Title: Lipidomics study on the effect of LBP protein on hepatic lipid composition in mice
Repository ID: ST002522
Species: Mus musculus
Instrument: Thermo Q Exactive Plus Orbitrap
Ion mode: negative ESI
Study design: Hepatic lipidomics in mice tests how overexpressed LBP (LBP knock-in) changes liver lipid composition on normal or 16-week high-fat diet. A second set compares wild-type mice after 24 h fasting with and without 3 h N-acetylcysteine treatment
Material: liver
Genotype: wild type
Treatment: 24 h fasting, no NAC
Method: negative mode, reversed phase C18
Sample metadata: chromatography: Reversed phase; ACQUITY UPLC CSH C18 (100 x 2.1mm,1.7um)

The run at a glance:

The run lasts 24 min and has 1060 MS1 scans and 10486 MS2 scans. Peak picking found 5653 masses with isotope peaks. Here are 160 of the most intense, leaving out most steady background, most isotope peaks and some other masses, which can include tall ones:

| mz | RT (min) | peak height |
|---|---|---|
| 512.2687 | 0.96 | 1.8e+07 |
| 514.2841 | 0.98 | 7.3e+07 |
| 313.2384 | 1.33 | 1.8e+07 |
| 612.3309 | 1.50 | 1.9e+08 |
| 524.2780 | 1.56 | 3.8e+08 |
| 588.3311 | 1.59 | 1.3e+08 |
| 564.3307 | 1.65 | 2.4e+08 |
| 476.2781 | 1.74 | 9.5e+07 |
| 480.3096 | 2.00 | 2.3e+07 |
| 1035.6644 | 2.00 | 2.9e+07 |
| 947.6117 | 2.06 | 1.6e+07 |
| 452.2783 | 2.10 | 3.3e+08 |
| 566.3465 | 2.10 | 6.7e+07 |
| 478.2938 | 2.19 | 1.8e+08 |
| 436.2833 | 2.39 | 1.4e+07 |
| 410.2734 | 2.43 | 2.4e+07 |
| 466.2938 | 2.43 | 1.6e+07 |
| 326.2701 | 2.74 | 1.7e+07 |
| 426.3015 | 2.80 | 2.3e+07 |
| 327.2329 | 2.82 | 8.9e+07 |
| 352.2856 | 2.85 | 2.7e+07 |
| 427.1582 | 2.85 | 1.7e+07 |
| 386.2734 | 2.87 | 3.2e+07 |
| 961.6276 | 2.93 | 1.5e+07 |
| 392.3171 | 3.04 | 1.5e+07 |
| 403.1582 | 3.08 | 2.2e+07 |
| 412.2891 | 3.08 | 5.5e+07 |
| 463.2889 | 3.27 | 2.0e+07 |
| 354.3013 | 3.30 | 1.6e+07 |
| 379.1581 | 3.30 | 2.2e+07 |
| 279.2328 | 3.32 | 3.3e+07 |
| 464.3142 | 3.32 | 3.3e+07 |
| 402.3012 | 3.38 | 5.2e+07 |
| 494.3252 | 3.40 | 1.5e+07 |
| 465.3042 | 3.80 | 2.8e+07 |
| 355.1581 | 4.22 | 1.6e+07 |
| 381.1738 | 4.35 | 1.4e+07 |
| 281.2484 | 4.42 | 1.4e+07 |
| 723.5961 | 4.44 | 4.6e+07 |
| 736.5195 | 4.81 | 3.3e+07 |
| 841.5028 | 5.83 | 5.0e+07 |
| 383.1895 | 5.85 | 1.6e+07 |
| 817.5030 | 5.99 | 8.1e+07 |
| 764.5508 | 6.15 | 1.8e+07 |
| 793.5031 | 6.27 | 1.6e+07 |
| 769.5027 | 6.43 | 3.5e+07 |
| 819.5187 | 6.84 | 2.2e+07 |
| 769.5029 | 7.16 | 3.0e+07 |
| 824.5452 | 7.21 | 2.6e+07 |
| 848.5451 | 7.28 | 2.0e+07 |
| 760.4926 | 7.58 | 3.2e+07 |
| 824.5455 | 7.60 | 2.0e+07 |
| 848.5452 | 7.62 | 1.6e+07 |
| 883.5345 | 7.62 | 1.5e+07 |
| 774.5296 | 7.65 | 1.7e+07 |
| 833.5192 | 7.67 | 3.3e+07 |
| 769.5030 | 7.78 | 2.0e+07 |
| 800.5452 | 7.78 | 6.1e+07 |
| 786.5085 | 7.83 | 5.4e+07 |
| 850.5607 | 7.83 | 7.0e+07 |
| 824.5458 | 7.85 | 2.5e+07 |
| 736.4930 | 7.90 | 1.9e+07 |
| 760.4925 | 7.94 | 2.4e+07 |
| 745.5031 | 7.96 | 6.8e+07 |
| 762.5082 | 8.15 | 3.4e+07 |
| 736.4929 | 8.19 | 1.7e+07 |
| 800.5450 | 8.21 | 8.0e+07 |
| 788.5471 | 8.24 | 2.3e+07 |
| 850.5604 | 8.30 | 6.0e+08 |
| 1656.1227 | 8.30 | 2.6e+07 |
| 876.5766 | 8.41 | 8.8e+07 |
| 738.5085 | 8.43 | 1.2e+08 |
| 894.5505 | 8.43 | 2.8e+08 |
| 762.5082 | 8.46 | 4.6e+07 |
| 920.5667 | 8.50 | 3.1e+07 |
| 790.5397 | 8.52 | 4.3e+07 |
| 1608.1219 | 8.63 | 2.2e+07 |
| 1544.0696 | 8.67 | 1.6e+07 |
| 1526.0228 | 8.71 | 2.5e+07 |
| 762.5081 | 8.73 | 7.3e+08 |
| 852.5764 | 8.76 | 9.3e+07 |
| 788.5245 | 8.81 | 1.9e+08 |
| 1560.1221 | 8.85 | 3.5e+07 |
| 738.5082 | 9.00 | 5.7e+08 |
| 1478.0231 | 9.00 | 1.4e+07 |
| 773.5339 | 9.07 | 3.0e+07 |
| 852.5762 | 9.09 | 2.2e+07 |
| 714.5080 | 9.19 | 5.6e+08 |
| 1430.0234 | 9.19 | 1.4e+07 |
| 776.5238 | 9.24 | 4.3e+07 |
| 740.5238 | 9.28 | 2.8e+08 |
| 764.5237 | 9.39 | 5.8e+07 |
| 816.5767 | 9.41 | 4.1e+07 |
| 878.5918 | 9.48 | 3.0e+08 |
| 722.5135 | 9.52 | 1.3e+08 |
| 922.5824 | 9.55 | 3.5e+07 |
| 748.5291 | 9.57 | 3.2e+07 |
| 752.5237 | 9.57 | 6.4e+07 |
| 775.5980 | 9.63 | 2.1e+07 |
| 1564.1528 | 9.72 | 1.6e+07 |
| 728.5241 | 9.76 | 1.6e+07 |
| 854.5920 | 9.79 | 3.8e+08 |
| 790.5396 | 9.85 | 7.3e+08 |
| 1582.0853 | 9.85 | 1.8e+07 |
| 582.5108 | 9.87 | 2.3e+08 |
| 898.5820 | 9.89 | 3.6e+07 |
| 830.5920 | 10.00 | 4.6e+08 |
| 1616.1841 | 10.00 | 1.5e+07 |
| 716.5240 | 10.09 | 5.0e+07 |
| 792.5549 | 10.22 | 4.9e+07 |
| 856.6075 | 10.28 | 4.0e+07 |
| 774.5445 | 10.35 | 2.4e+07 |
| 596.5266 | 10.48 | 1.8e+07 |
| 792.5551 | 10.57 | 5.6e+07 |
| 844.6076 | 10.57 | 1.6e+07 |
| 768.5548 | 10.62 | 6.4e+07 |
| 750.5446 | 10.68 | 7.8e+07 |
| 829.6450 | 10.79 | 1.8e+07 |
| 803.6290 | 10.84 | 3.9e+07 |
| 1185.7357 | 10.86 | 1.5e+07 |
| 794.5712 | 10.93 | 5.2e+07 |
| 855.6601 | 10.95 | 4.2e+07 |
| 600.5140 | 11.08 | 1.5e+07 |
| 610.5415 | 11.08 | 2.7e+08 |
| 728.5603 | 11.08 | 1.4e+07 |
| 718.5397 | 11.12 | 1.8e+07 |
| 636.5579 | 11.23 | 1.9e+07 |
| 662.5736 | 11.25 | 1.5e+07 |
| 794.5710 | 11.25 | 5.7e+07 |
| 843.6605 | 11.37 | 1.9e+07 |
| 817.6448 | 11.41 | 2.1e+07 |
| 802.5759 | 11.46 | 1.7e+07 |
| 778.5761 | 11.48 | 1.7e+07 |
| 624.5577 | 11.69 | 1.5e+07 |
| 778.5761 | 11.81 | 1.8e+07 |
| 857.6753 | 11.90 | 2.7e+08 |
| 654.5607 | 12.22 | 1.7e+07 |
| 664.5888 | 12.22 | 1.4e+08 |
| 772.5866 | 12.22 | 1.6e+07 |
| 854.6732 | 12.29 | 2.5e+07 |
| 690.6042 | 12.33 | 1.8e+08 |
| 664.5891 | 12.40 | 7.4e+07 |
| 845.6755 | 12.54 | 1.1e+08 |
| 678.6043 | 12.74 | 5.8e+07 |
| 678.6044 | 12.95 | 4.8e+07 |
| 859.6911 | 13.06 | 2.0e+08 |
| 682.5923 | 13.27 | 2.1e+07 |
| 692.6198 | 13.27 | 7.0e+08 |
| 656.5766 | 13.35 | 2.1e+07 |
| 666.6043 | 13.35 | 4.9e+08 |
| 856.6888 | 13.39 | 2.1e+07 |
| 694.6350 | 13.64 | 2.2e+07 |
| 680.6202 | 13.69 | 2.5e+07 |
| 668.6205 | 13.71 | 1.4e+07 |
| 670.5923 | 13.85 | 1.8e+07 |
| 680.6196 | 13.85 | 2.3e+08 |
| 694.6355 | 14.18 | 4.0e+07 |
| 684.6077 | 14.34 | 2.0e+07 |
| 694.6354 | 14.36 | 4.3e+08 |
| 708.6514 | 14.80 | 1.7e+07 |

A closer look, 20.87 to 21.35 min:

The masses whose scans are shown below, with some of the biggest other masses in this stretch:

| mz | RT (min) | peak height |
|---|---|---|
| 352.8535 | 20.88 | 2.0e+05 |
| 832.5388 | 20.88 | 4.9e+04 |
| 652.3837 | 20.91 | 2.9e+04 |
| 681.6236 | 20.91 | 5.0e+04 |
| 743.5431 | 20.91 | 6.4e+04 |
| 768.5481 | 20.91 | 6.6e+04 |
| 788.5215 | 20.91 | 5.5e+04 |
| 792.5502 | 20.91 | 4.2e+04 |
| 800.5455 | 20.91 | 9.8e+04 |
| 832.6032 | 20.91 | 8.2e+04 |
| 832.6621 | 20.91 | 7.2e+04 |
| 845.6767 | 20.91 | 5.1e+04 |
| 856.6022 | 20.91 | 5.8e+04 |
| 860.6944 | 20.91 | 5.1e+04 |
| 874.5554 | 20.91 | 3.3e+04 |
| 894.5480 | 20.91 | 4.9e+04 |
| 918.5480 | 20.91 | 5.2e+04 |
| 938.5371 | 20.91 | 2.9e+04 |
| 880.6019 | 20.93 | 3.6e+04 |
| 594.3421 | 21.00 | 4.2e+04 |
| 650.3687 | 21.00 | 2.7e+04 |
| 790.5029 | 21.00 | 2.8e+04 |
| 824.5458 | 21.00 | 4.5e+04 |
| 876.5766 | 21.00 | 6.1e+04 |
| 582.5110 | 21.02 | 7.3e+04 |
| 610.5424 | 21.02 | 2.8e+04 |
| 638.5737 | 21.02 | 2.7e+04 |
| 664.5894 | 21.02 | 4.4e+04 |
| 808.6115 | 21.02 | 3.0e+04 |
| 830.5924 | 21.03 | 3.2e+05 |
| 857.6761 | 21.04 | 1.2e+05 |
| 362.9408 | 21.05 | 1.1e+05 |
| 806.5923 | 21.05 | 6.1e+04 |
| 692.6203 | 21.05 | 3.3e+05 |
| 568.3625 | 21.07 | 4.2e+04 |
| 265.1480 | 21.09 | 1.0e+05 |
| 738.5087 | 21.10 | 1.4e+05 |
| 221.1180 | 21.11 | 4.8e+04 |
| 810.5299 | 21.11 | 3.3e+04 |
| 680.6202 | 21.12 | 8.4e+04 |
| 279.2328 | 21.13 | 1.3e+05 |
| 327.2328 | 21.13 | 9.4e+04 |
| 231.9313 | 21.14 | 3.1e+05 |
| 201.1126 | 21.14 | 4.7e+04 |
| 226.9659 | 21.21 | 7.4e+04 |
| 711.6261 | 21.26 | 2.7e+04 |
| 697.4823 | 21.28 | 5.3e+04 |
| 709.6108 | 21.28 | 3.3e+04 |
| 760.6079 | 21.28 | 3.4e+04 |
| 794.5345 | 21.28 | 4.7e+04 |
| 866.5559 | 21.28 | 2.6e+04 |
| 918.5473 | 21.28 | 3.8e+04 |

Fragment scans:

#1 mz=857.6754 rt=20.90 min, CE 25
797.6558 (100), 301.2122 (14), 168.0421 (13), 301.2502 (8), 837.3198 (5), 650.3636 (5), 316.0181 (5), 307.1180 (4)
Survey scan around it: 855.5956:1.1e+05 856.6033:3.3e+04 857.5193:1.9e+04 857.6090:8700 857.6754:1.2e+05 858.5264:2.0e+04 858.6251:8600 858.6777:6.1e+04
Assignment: Lipid: SM 42:2;O2 (C47H93N2O6P, [M+HCOO]-). Only the total of carbons and double bonds is known.
Fragment ions:
  797.6558 = C46H90N2O6P- loss of C2H4O2
  301.2502 = C16H33N2O3-
  301.2122 = C15H29N2O4-
  168.0421 = C4H11NO4P-

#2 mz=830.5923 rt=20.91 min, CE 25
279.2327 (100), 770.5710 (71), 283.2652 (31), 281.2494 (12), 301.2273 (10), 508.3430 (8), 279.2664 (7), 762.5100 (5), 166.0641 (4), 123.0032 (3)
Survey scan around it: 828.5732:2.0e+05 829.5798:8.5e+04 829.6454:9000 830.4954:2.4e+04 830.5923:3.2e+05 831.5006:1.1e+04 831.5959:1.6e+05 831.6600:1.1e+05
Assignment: Lipid: PC 36:2 (C44H84NO8P, [M+HCOO]-).
Fragment ions:
  770.5710 = C43H81NO8P- loss of C2H4O2
  279.2327 = C18H31O2-

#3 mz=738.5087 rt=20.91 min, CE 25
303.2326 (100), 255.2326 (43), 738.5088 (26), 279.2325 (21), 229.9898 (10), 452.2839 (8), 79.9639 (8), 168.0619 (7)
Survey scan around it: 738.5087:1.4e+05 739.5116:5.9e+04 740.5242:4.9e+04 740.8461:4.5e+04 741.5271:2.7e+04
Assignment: Likely formula C41H74NO8P ([M-H]-, ion C41H73NO8P-). Confidence 0.96. Likely class: Glycerophospholipids.
Fragment ions:
  738.5088 = precursor
  303.2326 = C20H31O2-
  279.2325 = C18H31O2-
  255.2326 = C16H31O2-

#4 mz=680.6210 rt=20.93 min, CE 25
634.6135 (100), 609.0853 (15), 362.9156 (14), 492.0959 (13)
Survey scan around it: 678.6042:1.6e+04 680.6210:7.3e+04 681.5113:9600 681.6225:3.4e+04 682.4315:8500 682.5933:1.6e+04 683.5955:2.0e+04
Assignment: Ion formula C42H82NO5-; adduct and structure open. Confidence 0.97. Likely class: Sphingolipids.
Fragment ions:
  634.6135 = C41H80NO3- loss of CH2O2

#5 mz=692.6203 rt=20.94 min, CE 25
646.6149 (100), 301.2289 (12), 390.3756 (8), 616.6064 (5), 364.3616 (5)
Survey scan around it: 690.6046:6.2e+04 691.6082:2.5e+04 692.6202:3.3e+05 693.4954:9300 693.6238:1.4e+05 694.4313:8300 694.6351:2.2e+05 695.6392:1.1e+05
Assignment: Ion formula C43H82NO5-; adduct and structure open. Confidence 1.00.
Fragment ions:
  646.6149 = C42H80NO3- loss of CH2O2

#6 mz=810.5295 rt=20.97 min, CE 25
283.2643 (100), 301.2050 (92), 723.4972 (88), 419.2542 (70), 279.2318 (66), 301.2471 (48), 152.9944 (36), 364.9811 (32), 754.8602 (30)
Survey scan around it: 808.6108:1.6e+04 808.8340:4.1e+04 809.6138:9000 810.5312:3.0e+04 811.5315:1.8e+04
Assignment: Ion formula C44H77NO10P-; adduct and structure open. Confidence 0.97. Likely class: Glycerophospholipids.
Fragment ions:
  723.4972 = C41H72O8P- loss of C3H5NO2
  301.2050 = C19H27NO2-•
  283.2643 = C18H35O2-
  279.2318 = C18H31O2-

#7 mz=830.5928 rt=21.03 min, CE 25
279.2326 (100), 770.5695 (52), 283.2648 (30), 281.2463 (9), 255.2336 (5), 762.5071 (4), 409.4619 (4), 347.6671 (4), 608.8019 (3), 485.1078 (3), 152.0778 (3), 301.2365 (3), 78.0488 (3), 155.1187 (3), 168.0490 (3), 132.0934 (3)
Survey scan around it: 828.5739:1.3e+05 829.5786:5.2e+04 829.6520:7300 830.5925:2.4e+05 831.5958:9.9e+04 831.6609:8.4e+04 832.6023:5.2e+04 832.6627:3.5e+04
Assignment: The fragments point to phosphatidylcholine: PC 18:0_18:2, C44H84NO8P, [M+HCOO]-.
Fragment ions:
  770.5695 = C43H81NO8P- loss of C2H4O2
  283.2648 = C18H35O2-
  279.2326 = C18H31O2-
  255.2336 = C16H31O2-

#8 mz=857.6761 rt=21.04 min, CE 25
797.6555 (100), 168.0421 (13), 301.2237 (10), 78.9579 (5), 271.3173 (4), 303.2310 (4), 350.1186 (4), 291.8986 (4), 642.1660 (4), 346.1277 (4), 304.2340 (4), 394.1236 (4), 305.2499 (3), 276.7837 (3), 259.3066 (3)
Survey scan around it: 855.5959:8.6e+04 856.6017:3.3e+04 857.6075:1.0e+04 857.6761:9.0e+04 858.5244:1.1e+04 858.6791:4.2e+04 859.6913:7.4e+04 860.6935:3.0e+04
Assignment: Fragments are those of a sphingomyelin. Mass fits SM 42:2;O2, C47H93N2O6P, as [M+HCOO]-. Only the total of carbons and double bonds is known.
Fragment ions:
  797.6555 = C46H90N2O6P- loss of C2H4O2
  168.0421 = C4H11NO4P-

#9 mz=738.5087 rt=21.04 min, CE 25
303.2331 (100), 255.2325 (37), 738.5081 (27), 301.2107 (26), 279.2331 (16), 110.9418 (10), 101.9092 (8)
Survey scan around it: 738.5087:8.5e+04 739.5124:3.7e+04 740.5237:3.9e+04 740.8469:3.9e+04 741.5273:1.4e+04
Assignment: Likely formula C41H74NO8P ([M-H]-, ion C41H73NO8P-). Confidence 0.97. Likely class: Glycerophospholipids.
Fragment ions:
  738.5081 = precursor
  303.2331 = C20H31O2-
  279.2331 = C18H31O2-
  255.2325 = C16H31O2-

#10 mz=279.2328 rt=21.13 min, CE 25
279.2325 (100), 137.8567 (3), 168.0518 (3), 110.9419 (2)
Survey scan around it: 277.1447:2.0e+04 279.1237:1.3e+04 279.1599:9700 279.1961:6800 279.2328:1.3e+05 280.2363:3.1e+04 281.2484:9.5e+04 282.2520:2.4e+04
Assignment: Ion formula probably C18H31O2-. May be an in-source fragment.

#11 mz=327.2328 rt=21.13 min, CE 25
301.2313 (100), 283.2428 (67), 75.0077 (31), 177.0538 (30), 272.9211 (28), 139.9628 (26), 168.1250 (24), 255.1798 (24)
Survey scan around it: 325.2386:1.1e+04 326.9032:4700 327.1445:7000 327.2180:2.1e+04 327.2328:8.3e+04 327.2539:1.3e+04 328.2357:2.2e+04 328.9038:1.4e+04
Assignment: Precursor loses CO2 to 283.2428. Formula: undetermined. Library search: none.

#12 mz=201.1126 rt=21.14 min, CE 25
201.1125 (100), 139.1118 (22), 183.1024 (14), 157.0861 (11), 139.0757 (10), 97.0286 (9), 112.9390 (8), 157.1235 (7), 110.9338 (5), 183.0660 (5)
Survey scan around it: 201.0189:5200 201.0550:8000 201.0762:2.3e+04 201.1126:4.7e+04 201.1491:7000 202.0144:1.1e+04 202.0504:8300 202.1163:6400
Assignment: Ion formula probably C10H17O4-. Confidence 0.69. The spectrum may be mixed.
Fragment ions:
  201.1125 = precursor
  183.1024 = C10H15O3- loss of H2O
  157.1235 = C9H17O2- loss of CO2
  157.0861 = C8H13O3- loss of C2H4O
  139.1118 = C9H15O- loss of CH2O3
  139.0757 = C8H11O2- loss of C2H6O2
  97.0286 = C5H5O2- loss of C5H12O2

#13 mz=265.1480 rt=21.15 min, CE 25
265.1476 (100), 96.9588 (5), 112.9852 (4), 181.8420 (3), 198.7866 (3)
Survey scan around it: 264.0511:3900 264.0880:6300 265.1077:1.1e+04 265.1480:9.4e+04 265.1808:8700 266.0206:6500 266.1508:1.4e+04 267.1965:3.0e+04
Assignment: Ion formula probably C12H25O4S-.

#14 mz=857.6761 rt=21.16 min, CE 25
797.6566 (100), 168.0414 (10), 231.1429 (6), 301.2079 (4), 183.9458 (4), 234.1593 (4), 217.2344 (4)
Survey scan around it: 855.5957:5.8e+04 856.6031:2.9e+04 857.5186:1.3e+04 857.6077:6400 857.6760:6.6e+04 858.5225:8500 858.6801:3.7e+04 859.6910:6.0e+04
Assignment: Ion formula probably C48H94N2O8P-.

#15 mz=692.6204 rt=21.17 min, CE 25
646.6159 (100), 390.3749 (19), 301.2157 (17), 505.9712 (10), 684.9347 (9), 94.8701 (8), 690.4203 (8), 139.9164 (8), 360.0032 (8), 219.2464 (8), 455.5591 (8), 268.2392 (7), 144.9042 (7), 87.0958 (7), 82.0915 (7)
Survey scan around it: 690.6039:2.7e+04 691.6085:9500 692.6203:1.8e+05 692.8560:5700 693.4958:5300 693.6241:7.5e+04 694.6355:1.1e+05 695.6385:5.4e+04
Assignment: Ion formula C43H82NO5-; adduct and structure open. A better scan would help confirm this.

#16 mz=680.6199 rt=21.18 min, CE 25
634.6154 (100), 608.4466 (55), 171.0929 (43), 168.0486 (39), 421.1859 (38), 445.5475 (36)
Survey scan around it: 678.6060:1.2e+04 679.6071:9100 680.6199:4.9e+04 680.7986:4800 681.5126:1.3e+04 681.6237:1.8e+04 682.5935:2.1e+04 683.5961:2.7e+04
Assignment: Ion formula probably C42H82NO5-. Some main peaks are unassigned, so the spectrum may be mixed.

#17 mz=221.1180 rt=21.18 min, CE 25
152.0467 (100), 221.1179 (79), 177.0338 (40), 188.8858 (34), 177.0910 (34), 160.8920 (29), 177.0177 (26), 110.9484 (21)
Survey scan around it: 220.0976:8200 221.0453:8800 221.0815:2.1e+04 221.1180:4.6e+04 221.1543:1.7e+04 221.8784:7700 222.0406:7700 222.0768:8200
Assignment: Ion formula probably C13H17O3-. A better scan would help confirm this. The spectrum may be mixed.

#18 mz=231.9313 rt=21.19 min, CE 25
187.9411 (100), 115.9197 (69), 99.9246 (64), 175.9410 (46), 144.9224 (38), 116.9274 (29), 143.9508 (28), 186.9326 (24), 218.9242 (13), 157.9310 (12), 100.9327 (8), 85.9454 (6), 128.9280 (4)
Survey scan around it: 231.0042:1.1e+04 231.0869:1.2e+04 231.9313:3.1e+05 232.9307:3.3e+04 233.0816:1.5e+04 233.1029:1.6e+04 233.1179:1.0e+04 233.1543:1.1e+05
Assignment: Reads as inorganic or metal-containing ion. Confidence 0.80.

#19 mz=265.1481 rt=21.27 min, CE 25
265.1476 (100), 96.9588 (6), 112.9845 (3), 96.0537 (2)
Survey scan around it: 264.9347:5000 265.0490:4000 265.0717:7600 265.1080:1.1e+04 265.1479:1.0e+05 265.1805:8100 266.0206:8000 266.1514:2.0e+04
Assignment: Ion formula probably C12H25O4S-.

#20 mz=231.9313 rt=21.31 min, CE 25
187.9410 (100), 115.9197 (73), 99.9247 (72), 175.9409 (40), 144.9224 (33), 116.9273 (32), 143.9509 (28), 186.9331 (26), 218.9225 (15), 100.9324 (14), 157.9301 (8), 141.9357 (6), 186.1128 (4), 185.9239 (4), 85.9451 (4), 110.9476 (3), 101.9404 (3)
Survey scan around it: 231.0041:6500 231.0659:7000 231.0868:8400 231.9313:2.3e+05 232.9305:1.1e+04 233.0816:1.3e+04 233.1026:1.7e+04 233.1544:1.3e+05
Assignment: Reads as inorganic or metal-containing ion. Confidence 0.80.

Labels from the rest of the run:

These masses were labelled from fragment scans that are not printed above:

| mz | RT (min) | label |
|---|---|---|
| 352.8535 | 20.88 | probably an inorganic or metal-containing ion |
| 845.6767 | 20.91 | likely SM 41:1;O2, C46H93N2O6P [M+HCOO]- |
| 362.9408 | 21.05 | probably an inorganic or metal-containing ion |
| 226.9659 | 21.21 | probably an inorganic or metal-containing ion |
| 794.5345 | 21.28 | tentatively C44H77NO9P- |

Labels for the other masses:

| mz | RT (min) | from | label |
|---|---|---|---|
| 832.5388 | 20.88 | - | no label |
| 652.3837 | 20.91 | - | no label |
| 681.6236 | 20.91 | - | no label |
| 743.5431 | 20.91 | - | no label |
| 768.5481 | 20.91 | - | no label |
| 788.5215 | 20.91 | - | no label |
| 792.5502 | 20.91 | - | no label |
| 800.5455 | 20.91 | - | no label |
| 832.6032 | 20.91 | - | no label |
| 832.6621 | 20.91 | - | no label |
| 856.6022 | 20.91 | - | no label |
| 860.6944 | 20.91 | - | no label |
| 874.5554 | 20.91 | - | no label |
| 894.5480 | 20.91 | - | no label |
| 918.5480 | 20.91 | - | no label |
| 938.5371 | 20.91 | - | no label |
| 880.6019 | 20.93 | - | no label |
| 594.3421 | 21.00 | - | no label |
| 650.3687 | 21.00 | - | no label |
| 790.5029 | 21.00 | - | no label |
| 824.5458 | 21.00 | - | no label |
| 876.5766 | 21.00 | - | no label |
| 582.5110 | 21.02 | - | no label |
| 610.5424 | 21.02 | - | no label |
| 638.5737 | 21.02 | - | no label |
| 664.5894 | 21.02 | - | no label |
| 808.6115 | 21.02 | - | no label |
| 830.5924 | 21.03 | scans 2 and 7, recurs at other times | PC 36:2, C44H84NO8P [M+HCOO]- (perhaps background, or a peak's tail) |
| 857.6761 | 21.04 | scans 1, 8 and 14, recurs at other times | SM 42:2;O2, C47H93N2O6P [M+HCOO]- (perhaps background, or a peak's tail) |
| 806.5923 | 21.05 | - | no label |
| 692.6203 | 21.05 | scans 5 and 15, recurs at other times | C43H82NO5- (perhaps background, or a peak's tail) |
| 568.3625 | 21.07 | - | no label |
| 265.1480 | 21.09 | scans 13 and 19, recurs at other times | tentatively C12H25O4S- (perhaps background, or a peak's tail) |
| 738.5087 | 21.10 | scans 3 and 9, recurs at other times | probably C41H74NO8P [M-H]- (perhaps background, or a peak's tail) |
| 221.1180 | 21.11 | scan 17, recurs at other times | tentatively C13H17O3- (the spectrum may be mixed) (perhaps background, or a peak's tail) |
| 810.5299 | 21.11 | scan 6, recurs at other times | C44H77NO10P- (perhaps background, or a peak's tail) |
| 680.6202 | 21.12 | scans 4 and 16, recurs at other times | C42H82NO5- (perhaps background, or a peak's tail) |
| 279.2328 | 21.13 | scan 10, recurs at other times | tentatively C18H31O2- (perhaps background, or a peak's tail) |
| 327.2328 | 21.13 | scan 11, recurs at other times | no label (perhaps background, or a peak's tail) |
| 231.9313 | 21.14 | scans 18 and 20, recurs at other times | probably an inorganic or metal-containing ion (perhaps background, or a peak's tail) |
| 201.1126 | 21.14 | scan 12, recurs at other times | tentatively C10H17O4- (the spectrum may be mixed) (perhaps background, or a peak's tail) |
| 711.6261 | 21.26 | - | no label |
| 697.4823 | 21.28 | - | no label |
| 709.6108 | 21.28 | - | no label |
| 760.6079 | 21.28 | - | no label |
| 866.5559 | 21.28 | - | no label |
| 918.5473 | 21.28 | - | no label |